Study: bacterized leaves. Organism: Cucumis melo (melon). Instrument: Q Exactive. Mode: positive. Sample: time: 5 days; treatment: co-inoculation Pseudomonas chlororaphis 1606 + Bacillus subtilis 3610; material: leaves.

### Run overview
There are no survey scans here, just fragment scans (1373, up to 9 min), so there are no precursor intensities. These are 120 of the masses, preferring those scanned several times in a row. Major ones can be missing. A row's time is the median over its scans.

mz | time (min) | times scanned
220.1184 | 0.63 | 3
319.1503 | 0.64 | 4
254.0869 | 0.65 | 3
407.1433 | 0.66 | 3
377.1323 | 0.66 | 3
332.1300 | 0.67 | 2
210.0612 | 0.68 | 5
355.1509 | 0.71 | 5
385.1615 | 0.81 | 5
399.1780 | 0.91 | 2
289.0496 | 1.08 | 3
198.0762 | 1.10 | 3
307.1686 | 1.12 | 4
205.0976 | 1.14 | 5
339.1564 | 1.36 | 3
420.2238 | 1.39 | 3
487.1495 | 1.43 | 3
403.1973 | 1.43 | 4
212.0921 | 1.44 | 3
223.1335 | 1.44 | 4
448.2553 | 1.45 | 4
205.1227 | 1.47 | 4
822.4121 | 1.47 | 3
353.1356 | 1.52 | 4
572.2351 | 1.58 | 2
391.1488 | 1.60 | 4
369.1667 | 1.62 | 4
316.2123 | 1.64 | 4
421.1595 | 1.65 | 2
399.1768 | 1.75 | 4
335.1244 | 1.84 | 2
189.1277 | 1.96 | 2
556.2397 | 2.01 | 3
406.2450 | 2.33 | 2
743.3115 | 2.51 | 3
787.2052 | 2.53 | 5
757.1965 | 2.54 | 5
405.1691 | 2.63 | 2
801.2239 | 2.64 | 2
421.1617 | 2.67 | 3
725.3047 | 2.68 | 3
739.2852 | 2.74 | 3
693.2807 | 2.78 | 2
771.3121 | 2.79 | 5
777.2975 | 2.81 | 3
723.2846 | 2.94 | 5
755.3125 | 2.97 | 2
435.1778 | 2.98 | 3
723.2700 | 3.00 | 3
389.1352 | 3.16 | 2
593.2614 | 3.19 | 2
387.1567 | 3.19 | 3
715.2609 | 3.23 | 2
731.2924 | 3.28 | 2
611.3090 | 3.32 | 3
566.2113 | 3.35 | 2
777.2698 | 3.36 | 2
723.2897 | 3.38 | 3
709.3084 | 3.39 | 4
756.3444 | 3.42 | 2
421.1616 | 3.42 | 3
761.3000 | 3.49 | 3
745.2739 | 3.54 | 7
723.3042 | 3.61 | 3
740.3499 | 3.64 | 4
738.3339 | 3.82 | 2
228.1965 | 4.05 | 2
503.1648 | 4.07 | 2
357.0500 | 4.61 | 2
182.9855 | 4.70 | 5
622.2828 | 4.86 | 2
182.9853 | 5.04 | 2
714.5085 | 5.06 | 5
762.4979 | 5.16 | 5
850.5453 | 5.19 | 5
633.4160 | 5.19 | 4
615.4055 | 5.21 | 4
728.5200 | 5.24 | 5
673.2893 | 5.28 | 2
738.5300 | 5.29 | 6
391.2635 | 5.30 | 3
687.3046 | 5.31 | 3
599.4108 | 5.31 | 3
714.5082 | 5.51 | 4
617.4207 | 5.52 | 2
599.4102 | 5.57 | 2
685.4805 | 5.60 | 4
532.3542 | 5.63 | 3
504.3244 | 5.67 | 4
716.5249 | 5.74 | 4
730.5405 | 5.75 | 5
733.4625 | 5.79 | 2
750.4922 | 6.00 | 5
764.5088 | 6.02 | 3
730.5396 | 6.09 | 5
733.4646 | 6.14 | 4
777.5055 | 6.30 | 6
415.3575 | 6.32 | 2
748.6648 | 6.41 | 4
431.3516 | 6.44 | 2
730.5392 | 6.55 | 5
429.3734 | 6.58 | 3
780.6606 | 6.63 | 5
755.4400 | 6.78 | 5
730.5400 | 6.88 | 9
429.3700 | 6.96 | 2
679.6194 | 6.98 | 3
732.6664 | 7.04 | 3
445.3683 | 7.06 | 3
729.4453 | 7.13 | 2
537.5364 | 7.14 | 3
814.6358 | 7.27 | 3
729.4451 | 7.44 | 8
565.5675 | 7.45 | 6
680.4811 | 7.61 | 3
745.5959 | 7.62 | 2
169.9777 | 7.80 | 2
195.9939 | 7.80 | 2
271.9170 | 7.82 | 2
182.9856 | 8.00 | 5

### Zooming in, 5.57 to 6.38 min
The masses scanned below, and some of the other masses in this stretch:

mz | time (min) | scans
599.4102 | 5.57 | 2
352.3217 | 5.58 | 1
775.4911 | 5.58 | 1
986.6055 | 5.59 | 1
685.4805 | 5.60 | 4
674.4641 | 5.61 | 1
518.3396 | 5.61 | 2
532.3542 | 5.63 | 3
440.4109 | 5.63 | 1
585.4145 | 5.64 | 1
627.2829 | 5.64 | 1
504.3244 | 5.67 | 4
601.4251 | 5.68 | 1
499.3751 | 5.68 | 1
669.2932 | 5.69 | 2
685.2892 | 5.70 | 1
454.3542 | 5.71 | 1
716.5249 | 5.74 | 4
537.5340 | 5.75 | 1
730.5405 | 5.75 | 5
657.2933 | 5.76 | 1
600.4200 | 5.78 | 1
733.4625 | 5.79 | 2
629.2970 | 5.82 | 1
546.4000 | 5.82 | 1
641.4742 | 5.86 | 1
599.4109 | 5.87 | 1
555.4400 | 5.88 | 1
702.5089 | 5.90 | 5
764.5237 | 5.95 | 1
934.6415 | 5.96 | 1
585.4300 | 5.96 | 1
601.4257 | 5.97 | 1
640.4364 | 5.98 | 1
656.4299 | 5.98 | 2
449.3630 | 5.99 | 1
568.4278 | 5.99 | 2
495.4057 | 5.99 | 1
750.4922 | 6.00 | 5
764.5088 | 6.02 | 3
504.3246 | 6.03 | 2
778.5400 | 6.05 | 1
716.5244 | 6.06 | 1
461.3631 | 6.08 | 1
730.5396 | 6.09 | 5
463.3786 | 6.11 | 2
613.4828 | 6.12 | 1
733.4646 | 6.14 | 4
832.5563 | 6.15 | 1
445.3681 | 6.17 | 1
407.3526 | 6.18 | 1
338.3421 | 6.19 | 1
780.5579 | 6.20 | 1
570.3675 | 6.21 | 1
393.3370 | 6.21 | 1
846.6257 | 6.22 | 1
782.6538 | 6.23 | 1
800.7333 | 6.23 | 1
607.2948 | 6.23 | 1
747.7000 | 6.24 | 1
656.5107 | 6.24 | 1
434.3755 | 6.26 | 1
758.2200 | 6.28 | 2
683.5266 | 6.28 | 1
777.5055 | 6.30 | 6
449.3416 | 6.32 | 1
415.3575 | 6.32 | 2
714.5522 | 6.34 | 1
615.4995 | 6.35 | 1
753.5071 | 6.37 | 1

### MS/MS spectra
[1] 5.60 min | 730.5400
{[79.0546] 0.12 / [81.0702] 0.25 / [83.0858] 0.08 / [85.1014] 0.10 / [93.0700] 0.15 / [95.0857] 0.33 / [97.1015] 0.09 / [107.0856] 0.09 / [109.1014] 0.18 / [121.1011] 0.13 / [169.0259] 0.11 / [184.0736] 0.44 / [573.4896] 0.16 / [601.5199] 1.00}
C40H77NO8P+; most likely C40H76NO8P as [M+H]+. No structure assigned. Likely class: Glycerophospholipids.
Assigned peaks: 79.0546 C6H7+; 81.0702 C6H9+; 83.0858 C6H11+; 85.1014 C6H13+; 93.0700 C7H9+; 95.0857 C7H11+; 97.1015 C7H13+; 107.0856 C8H11+; 109.1014 C8H13+; 121.1011 C9H13+; 169.0259 C4H10O5P+; 184.0736 C5H15NO4P+; 573.4896 C37H65O4+; 601.5199 C39H69O4+
Candidates for C40H73O8P [M+NH4]+, with the chance of each: CCC=CCC=CCC=CCCCCCCCC(=O)OC(COC(=O)CCCCCCCCCCCCCCCCC)COP(=O)(O)OC: 19%; something else: 81%

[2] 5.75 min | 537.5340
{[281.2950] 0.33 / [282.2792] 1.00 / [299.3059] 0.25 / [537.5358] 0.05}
Likely N-[2-(hexadecanoylamino)ethyl]hexadecanamide, CCCCCCCCCCCCCCCC(=O)NCCNC(=O)CCCCCCCCCCCCCCC or a close isomer (C34H68N2O2, [M+H]+). Likely class: Fatty Acyls.
Assigned peaks: 281.2950 C18H37N2+; 282.2792 C18H36NO+; 299.3059 C18H39N2O+; 537.5358 precursor

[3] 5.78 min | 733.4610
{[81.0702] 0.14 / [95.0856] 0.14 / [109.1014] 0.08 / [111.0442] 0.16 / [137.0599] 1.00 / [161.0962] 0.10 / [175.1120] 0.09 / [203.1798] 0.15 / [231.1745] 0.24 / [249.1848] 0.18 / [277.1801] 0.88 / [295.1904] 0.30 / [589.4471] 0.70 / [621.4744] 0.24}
Small ions: 111.0442 C6H7O2+, 109.1014 C8H13+, 95.0856 C7H11+, 81.0702 C6H9+.

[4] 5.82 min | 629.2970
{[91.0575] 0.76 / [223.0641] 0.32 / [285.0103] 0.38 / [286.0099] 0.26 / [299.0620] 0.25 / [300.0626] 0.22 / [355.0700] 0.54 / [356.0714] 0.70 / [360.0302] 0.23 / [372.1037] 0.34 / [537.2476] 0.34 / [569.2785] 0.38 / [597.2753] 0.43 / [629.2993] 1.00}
Ion formula probably C35H41N4O7+. A better scan would help confirm this.

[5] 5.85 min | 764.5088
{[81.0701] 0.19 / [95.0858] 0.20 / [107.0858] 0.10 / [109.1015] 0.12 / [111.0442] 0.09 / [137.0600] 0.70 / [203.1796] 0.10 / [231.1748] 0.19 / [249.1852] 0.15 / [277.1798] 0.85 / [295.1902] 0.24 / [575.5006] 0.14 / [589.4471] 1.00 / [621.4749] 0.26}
Small ions: 111.0442 C6H7O2+, 109.1015 C8H13+, 107.0858 C8H11+, 95.0858 C7H11+, 81.0701 C6H9+.

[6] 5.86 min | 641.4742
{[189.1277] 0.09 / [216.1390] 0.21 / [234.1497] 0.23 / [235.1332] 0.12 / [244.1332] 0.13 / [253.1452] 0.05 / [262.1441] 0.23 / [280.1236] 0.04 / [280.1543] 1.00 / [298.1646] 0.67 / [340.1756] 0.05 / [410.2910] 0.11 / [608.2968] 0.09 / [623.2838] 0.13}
Ion formula probably C35H65N2O8+.
Assigned peaks: 189.1277 C13H17O+; 216.1390 C14H18NO+; 234.1497 C14H20NO2+; 235.1332 C14H19O3+; 244.1332 C15H18NO2+; 262.1441 C15H20NO3+; 280.1543 C15H22NO4+; 298.1646 C15H24NO5+; 340.1756 C17H26NO6+; 410.2910 C23H40NO5+

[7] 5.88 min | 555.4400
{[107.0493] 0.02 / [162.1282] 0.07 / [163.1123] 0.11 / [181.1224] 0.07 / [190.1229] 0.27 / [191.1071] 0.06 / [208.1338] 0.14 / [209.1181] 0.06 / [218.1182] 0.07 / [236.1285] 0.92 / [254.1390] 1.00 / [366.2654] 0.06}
Ion formula probably C31H59N2O6+.
Assigned peaks: 162.1282 C11H16N+; 163.1123 C11H15O+; 181.1224 C11H17O2+; 190.1229 C12H16NO+; 191.1071 C12H15O2+; 208.1338 C12H18NO2+; 209.1181 C12H17O3+; 218.1182 C13H16NO2+; 236.1285 C13H18NO3+; 254.1390 C13H20NO4+; 366.2654 C21H36NO4+

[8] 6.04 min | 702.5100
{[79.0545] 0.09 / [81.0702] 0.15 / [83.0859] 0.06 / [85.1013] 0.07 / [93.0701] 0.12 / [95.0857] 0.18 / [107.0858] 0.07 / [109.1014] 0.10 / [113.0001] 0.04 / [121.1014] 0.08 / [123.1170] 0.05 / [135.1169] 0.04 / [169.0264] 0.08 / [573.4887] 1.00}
The ion is C38H73NO8P+. Likely class: Glycerophospholipids.
Assigned peaks: 79.0545 C6H7+; 81.0702 C6H9+; 83.0859 C6H11+; 85.1013 C6H13+; 93.0701 C7H9+; 95.0857 C7H11+; 107.0858 C8H11+; 109.1014 C8H13+; 113.0001 CH6O4P+; 121.1014 C9H13+; 123.1170 C9H15+; 135.1169 C10H15+; 169.0264 C4H10O5P+; 573.4887 C37H65O4+

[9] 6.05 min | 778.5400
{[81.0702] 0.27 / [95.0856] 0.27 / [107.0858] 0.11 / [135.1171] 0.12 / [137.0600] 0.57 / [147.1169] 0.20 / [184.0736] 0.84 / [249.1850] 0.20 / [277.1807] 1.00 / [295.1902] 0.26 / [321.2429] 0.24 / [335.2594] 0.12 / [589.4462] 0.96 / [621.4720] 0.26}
Fragments are those of a phosphatidylcholine. Mass fits PC 36:6, C44H76NO8P, as [M+H]+. Only the total of carbons and double bonds is known.
Assigned peaks: 81.0702 C6H9+; 95.0856 C7H11+; 107.0858 C8H11+; 135.1171 C10H15+; 137.0600 C8H9O2+; 147.1169 C11H15+; 184.0736 C5H15NO4P+; 249.1850 C16H25O2+; 277.1807 C17H25O3+; 295.1902 C17H27O4+; 321.2429 C20H33O3+; 335.2594 C21H35O3+

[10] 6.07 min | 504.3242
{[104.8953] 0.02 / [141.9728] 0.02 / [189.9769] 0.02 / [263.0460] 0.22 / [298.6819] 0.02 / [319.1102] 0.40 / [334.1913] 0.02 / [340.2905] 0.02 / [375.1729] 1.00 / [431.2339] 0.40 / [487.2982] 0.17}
[M+NH4]+ of C29H43O4P; best candidate, uncertain: CC(C)(C)c1cc2c(c(C(C)(C)C)c1)OP(=O)(O)Oc1c(cc(C(C)(C)C)cc1C(C)(C)C)C2.
Assigned peaks: 263.0460 C13H12O4P+; 319.1102 C17H20O4P+; 375.1729 C21H28O4P+; 431.2339 C25H36O4P+; 487.2982 C29H44O4P+
Candidates for C29H43O4P [M+NH4]+, with the chance of each: CC(C)(C)c1cc2c(c(C(C)(C)C)c1)OP(=O)(O)Oc1c(cc(C(C)(C)C)cc1C(C)(C)C)C2: 63%; something else: 37%

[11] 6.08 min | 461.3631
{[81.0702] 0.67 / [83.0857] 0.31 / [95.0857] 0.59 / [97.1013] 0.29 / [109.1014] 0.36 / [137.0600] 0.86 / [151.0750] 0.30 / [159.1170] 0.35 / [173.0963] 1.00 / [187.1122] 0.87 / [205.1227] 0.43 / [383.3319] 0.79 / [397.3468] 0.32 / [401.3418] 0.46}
The ion is C29H49O4+.
Assigned peaks: 81.0702 C6H9+; 83.0857 C6H11+; 95.0857 C7H11+; 97.1013 C7H13+; 109.1014 C8H13+; 137.0600 C8H9O2+; 151.0750 C9H11O2+; 159.1170 C12H15+; 173.0963 C12H13O+; 187.1122 C13H15O+; 205.1227 C13H17O2+; 383.3319 C27H43O+; 397.3468 C28H45O+; 401.3418 C27H45O2+

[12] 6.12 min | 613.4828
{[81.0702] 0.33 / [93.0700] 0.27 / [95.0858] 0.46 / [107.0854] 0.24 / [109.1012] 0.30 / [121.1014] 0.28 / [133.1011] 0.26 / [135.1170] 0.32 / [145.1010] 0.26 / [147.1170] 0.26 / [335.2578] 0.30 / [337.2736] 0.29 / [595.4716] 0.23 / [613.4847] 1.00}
C39H65O5+; most likely C39H64O5 as [M+H]+. No structure assigned. Likely class: Glycerolipids.
Assigned peaks: 81.0702 C6H9+; 93.0700 C7H9+; 95.0858 C7H11+; 107.0854 C8H11+; 109.1012 C8H13+; 121.1014 C9H13+; 133.1011 C10H13+; 135.1170 C10H15+; 145.1010 C11H13+; 147.1170 C11H15+; 335.2578 C21H35O3+; 337.2736 C21H37O3+; 595.4716 C39H63O4+; 613.4847 precursor

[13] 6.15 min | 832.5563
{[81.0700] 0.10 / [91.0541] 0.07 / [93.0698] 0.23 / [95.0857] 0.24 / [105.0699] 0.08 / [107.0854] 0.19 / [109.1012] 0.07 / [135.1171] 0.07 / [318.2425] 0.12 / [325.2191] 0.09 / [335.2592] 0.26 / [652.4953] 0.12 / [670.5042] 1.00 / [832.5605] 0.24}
Neutral losses: C6H10O5 to 670.5042. Small ions: 135.1171 C10H15+, 109.1012 C8H13+, 107.0854 C8H11+, 105.0699 C8H9+, 95.0857 C7H11+, 93.0698 C7H9+, 91.0541 C7H7+, 81.0700 C6H9+.

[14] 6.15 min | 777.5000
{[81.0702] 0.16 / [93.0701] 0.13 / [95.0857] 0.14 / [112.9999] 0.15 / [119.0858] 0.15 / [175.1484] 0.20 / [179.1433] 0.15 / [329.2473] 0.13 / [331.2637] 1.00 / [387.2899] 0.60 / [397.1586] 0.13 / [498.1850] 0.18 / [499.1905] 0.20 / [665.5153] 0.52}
Small ions: 119.0858 C9H11+, 95.0857 C7H11+, 93.0701 C7H9+, 81.0702 C6H9+.

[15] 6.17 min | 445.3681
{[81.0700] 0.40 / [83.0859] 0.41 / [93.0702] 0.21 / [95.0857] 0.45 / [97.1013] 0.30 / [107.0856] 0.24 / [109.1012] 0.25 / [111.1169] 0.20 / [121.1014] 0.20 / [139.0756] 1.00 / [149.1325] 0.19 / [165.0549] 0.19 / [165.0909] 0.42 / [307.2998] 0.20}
The ion is C29H49O3+.
Assigned peaks: 81.0700 C6H9+; 83.0859 C6H11+; 93.0702 C7H9+; 95.0857 C7H11+; 97.1013 C7H13+; 107.0856 C8H11+; 109.1012 C8H13+; 111.1169 C8H15+; 121.1014 C9H13+; 139.0756 C8H11O2+; 149.1325 C11H17+; 165.0549 C9H9O3+; 165.0909 C10H13O2+; 307.2998 C21H39O+

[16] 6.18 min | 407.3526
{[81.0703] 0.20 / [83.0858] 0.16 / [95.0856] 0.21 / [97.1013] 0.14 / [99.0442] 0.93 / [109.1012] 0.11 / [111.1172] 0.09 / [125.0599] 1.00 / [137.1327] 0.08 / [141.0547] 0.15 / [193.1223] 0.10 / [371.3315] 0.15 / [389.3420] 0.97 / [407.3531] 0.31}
The ion is C26H47O3+.
Assigned peaks: 81.0703 C6H9+; 83.0858 C6H11+; 95.0856 C7H11+; 97.1013 C7H13+; 99.0442 C5H7O2+; 109.1012 C8H13+; 111.1172 C8H15+; 125.0599 C7H9O2+; 137.1327 C10H17+; 141.0547 C7H9O3+; 193.1223 C12H17O2+; 371.3315 C26H43O+; 389.3420 C26H45O2+; 407.3531 precursor

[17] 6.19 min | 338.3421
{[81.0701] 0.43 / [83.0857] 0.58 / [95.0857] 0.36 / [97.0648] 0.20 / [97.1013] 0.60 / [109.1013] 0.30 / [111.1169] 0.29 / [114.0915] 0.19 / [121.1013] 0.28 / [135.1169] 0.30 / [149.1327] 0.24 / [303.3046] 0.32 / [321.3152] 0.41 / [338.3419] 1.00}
C22H44NO+; most likely C22H43NO as [M+H]+. No structure assigned. Likely class: Fatty Acyls.
Assigned peaks: 81.0701 C6H9+; 83.0857 C6H11+; 95.0857 C7H11+; 97.0648 C6H9O+; 97.1013 C7H13+; 109.1013 C8H13+; 111.1169 C8H15+; 114.0915 C6H12NO+; 121.1013 C9H13+; 135.1169 C10H15+; 149.1327 C11H17+; 303.3046 C22H39+; 321.3152 C22H41O+; 338.3419 precursor

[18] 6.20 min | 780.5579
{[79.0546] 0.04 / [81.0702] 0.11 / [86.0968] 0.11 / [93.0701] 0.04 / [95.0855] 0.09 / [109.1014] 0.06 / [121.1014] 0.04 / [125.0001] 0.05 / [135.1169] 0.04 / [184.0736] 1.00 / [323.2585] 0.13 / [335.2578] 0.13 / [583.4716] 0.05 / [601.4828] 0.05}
phosphatidylcholine; PC 36:5; C44H78NO8P; [M+H]+.
Assigned peaks: 79.0546 C6H7+; 81.0702 C6H9+; 86.0968 C5H12N+; 93.0701 C7H9+; 95.0855 C7H11+; 109.1014 C8H13+; 125.0001 C2H6O4P+; 135.1169 C10H15+; 184.0736 C5H15NO4P+; 323.2585 C20H35O3+; 335.2578 C21H35O3+; 601.4828 C38H65O5+

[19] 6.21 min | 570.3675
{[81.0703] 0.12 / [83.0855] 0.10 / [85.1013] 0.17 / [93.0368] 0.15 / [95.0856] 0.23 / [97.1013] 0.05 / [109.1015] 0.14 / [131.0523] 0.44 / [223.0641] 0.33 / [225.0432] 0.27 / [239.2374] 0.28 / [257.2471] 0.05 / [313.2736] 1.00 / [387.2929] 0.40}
Small ions: 109.1015 C8H13+, 95.0856 C7H11+, 85.1013 C6H13+, 83.0855 C6H11+, 81.0703 C6H9+.

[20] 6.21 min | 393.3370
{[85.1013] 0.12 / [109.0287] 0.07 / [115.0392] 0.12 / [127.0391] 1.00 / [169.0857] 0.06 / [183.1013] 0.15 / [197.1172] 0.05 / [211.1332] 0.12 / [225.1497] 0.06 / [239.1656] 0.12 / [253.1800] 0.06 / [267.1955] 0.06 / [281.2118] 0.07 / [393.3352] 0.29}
Small ions: 127.0391 C6H7O3+, 115.0392 C5H7O3+, 109.0287 C6H5O2+, 85.1013 C6H13+.

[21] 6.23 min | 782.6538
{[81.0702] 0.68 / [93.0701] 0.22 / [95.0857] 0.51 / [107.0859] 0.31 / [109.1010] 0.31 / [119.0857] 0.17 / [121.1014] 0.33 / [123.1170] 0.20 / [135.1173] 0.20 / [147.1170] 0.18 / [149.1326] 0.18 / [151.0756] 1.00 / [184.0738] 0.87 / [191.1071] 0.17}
Small ions: 149.1326 C11H17+, 147.1170 C11H15+, 135.1173 C10H15+, 123.1170 C9H15+, 121.1014 C9H13+, 119.0857 C9H11+, 109.1010 C8H13+, 107.0859 C8H11+, 95.0857 C7H11+, 93.0701 C7H9+, 81.0702 C6H9+.

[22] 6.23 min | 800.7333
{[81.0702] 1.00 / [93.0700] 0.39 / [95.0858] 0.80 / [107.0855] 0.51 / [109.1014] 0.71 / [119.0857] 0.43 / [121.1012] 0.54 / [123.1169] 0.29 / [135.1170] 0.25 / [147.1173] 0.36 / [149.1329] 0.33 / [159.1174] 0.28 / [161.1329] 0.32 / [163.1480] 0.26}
Ion formula probably C55H94NO2+.
Assigned peaks: 81.0702 C6H9+; 93.0700 C7H9+; 95.0858 C7H11+; 107.0855 C8H11+; 109.1014 C8H13+; 119.0857 C9H11+; 121.1012 C9H13+; 123.1169 C9H15+; 135.1170 C10H15+; 147.1173 C11H15+; 149.1329 C11H17+; 159.1174 C12H15+; 161.1329 C12H17+; 163.1480 C12H19+

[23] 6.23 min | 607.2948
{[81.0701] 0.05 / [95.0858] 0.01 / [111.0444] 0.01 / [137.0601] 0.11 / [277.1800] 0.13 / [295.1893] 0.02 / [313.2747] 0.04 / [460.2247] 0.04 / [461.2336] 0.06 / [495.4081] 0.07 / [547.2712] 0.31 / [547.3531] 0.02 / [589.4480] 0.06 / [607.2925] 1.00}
Ion formula probably C36H39N4O5+.
Assigned peaks: 81.0701 C6H9+; 95.0858 C7H11+; 111.0444 C6H7O2+; 137.0601 C8H9O2+; 277.1800 C17H25O3+; 460.2247 C27H30N3O4+; 547.2712 C34H35N4O3+; 607.2925 precursor
Candidates for C36H38N4O5 [M+H]+, with the chance of each: C=CC1=C(C)c2cc3nc(c4c5[nH]c(cc6[nH]c(cc1n2)c(C)c6CC)c(C)c5C(=O)OC(=O)C4)C(CCCOC(C)=O)C3C: 11%; CCC1=C(C)C2=NC1=CC1=NC3=C(CC(=O)C3=C1C)C1=NC(=CC3=NC(=C2)C(C(C)OC(C)=O)=C3C)C(C)C1CCC(=O)OC (in silico): 5%; C=Cc1c(C)c2cc3nc(c4c5[nH]c(cc6nc(cc1[nH]2)C(C)=C6CC)c(C)c5=C(O)C4C(=O)OC)C(CCC(=O)OC)C=3C: 5%; something else: 79%

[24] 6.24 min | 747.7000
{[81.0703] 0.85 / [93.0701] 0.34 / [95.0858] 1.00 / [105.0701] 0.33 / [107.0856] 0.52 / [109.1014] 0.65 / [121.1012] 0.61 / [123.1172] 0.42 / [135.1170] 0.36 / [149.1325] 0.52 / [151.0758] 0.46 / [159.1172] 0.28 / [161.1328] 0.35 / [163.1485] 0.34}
Small ions: 163.1485 C12H19+, 161.1328 C12H17+, 159.1172 C12H15+, 149.1325 C11H17+, 135.1170 C10H15+, 123.1172 C9H15+, 121.1012 C9H13+, 109.1014 C8H13+, 107.0856 C8H11+, 105.0701 C8H9+, 95.0858 C7H11+, 93.0701 C7H9+, 81.0703 C6H9+. Tentative formulas, best first: C52H91O2+, score 0.49; C47H91N2O4+, score 0.31.

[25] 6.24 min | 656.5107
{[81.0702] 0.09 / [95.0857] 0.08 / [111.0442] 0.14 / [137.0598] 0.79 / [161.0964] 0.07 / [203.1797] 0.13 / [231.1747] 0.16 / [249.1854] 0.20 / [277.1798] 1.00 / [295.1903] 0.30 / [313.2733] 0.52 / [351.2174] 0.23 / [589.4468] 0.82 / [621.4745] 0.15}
C37H70NO8+; most likely C37H66O8 as [M+NH4]+. No structure assigned.
Assigned peaks: 81.0702 C6H9+; 95.0857 C7H11+; 111.0442 C6H7O2+; 137.0598 C8H9O2+; 161.0964 C11H13O+; 203.1797 C15H23+; 231.1747 C16H23O+; 249.1854 C16H25O2+; 277.1798 C17H25O3+; 295.1903 C17H27O4+; 313.2733 C19H37O3+; 351.2174 C20H31O5+; 589.4468 C36H61O6+; 621.4745 C37H65O7+

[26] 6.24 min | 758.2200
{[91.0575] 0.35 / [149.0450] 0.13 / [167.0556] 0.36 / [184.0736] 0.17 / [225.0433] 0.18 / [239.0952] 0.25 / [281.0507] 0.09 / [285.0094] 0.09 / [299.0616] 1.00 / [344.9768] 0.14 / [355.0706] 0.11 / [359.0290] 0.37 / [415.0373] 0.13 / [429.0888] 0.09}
Likely siloxane background ion.

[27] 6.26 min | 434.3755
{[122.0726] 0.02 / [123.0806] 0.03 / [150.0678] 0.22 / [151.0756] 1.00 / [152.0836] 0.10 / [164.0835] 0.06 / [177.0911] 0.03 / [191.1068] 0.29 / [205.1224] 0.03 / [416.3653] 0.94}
C26H48N3O2+ fits the precursor's mass; [M+H]+ of C26H47N3O2. Structure not assigned.
Assigned peaks: 150.0678 C9H10O2+•; 151.0756 C9H11O2+; 191.1068 C12H15O2+; 416.3653 C26H46N3O+

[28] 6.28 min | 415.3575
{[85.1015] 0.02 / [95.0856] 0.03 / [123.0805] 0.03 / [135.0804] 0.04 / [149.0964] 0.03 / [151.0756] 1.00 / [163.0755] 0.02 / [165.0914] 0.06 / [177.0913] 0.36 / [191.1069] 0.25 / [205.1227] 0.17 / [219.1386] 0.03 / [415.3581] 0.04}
Ion formula probably C28H47O2+. Likely class: Prenol lipids.
Assigned peaks: 151.0756 C9H11O2+; 165.0914 C10H13O2+; 177.0913 C11H13O2+; 191.1069 C12H15O2+; 205.1227 C13H17O2+; 415.3581 precursor

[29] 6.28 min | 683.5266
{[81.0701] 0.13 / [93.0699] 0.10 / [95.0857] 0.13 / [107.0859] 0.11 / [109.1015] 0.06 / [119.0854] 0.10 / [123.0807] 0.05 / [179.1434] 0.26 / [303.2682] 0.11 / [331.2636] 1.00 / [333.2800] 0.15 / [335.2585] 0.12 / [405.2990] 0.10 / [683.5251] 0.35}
Tentative formulas, best first: C43H71O6+, score 0.76. The first would be C43H70O6 as [M+H]+. Under C43H71O6+: assigned ions: 405.2990 C25H41O4+, 335.2585 C21H35O3+, 333.2800 C22H37O2+, 331.2636 C22H35O2+, 303.2682 C21H35O+, 179.1434 C12H19O+, 123.0807 C8H11O+, 119.0854 C9H11+, 109.1015 C8H13+, 107.0859 C8H11+, 95.0857 C7H11+, 93.0699 C7H9+, 81.0701 C6H9+.

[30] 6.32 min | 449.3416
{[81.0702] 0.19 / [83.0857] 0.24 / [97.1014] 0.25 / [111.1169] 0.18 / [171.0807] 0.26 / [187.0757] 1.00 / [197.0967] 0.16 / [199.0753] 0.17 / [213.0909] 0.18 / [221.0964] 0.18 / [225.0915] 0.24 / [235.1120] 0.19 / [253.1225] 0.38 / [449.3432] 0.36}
C31H45O2+; most likely C31H44O2 as [M+H]+. No structure assigned. Likely class: Prenol lipids.
Assigned peaks: 81.0702 C6H9+; 83.0857 C6H11+; 97.1014 C7H13+; 111.1169 C8H15+; 171.0807 C12H11O+; 187.0757 C12H11O2+; 197.0967 C14H13O+; 199.0753 C13H11O2+; 213.0909 C14H13O2+; 221.0964 C16H13O+; 225.0915 C15H13O2+; 235.1120 C17H15O+; 253.1225 C17H17O2+; 449.3432 precursor

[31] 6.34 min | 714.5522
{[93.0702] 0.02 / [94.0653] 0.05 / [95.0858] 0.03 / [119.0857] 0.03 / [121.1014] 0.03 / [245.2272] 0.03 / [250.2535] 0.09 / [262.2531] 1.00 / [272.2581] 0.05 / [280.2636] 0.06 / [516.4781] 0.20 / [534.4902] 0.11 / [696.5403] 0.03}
Tentatively the lipid HexCer 34:2;O3 (C40H75NO9, [M+H]+).
Assigned peaks: 94.0653 C6H8N+; 250.2535 C17H32N+; 262.2531 C18H32N+; 272.2581 C16H34NO2+; 280.2636 C18H34NO+; 516.4781 C34H62NO2+; 534.4902 C34H64NO3+

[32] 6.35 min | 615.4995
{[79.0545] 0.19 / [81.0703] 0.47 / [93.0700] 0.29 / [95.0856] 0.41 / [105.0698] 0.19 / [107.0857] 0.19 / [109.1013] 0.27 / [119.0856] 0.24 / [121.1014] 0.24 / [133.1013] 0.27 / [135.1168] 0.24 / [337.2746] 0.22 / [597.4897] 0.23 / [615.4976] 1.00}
The ion is C39H67O5+. Likely class: Glycerolipids.
Assigned peaks: 79.0545 C6H7+; 81.0703 C6H9+; 93.0700 C7H9+; 95.0856 C7H11+; 105.0698 C8H9+; 107.0857 C8H11+; 109.1013 C8H13+; 119.0856 C9H11+; 121.1014 C9H13+; 133.1013 C10H13+; 135.1168 C10H15+; 337.2746 C21H37O3+; 597.4897 C39H65O4+; 615.4976 precursor

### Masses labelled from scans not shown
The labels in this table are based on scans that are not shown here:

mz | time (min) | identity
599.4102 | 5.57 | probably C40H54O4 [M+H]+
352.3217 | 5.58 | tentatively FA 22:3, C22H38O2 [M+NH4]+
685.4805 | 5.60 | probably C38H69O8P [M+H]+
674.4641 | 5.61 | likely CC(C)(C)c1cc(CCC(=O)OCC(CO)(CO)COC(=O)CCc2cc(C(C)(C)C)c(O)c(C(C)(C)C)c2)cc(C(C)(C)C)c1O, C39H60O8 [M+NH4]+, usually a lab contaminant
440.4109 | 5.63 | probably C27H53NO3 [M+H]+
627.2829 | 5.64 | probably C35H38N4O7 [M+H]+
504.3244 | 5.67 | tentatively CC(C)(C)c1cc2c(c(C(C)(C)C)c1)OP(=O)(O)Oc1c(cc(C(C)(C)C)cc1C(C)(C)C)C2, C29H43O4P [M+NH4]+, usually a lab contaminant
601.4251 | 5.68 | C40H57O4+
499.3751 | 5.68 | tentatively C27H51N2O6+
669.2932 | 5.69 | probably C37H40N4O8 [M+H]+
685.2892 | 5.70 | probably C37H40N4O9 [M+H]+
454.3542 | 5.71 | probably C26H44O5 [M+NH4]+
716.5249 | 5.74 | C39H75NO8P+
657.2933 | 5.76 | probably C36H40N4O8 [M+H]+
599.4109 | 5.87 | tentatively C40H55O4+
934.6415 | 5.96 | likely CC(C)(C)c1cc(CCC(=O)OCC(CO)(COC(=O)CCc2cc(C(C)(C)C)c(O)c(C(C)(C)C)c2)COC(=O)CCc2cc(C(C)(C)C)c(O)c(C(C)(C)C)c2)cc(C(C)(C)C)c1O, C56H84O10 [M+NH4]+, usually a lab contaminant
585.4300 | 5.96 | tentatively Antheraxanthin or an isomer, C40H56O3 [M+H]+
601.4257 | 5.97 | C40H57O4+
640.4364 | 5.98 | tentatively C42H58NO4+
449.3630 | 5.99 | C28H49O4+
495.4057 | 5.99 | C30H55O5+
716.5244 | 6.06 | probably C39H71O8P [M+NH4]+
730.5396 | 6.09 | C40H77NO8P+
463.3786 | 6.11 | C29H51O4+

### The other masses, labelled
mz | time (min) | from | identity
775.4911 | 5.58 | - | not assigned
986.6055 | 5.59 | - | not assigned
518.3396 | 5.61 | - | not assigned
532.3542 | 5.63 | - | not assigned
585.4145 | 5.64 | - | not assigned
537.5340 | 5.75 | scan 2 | likely N-[2-(hexadecanoylamino)ethyl]hexadecanamide or an isomer, C34H68N2O2 [M+H]+, usually a lab contaminant
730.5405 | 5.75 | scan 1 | probably C40H76NO8P [M+H]+
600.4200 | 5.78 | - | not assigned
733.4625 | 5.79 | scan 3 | not assigned
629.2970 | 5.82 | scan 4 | tentatively C35H41N4O7+
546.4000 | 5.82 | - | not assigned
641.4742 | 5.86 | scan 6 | tentatively C35H65N2O8+
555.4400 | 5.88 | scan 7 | tentatively C31H59N2O6+
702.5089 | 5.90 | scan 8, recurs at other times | C38H73NO8P+ (perhaps background, or a peak's tail)
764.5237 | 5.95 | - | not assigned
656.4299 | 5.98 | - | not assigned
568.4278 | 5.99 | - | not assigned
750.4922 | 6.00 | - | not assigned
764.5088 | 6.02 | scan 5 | not assigned
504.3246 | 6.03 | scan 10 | tentatively CC(C)(C)c1cc2c(c(C(C)(C)C)c1)OP(=O)(O)Oc1c(cc(C(C)(C)C)cc1C(C)(C)C)C2, C29H43O4P [M+NH4]+, usually a lab contaminant
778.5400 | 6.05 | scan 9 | PC 36:6, C44H76NO8P [M+H]+
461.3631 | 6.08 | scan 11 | C29H49O4+
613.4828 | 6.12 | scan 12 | probably C39H64O5 [M+H]+
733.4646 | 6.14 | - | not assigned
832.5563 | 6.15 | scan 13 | not assigned
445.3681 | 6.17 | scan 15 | C29H49O3+
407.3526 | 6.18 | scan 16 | C26H47O3+
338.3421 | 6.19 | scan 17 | probably C22H43NO [M+H]+
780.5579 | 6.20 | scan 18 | PC 36:5, C44H78NO8P [M+H]+
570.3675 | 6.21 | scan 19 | not assigned
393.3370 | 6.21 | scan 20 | not assigned
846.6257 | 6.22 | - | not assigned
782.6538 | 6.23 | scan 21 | not assigned
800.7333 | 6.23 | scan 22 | tentatively C55H94NO2+
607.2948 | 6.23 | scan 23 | tentatively C36H39N4O5+
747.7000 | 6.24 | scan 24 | not assigned
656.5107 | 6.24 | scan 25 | probably C37H66O8 [M+NH4]+
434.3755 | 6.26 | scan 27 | probably C26H47N3O2 [M+H]+
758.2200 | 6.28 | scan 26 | probably a siloxane background ion
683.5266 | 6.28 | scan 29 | not assigned
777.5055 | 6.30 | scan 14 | not assigned
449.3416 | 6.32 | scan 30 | probably C31H44O2 [M+H]+
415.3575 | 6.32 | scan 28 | tentatively C28H47O2+
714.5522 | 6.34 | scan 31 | tentatively HexCer 34:2;O3, C40H75NO9 [M+H]+
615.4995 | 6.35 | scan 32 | C39H67O5+
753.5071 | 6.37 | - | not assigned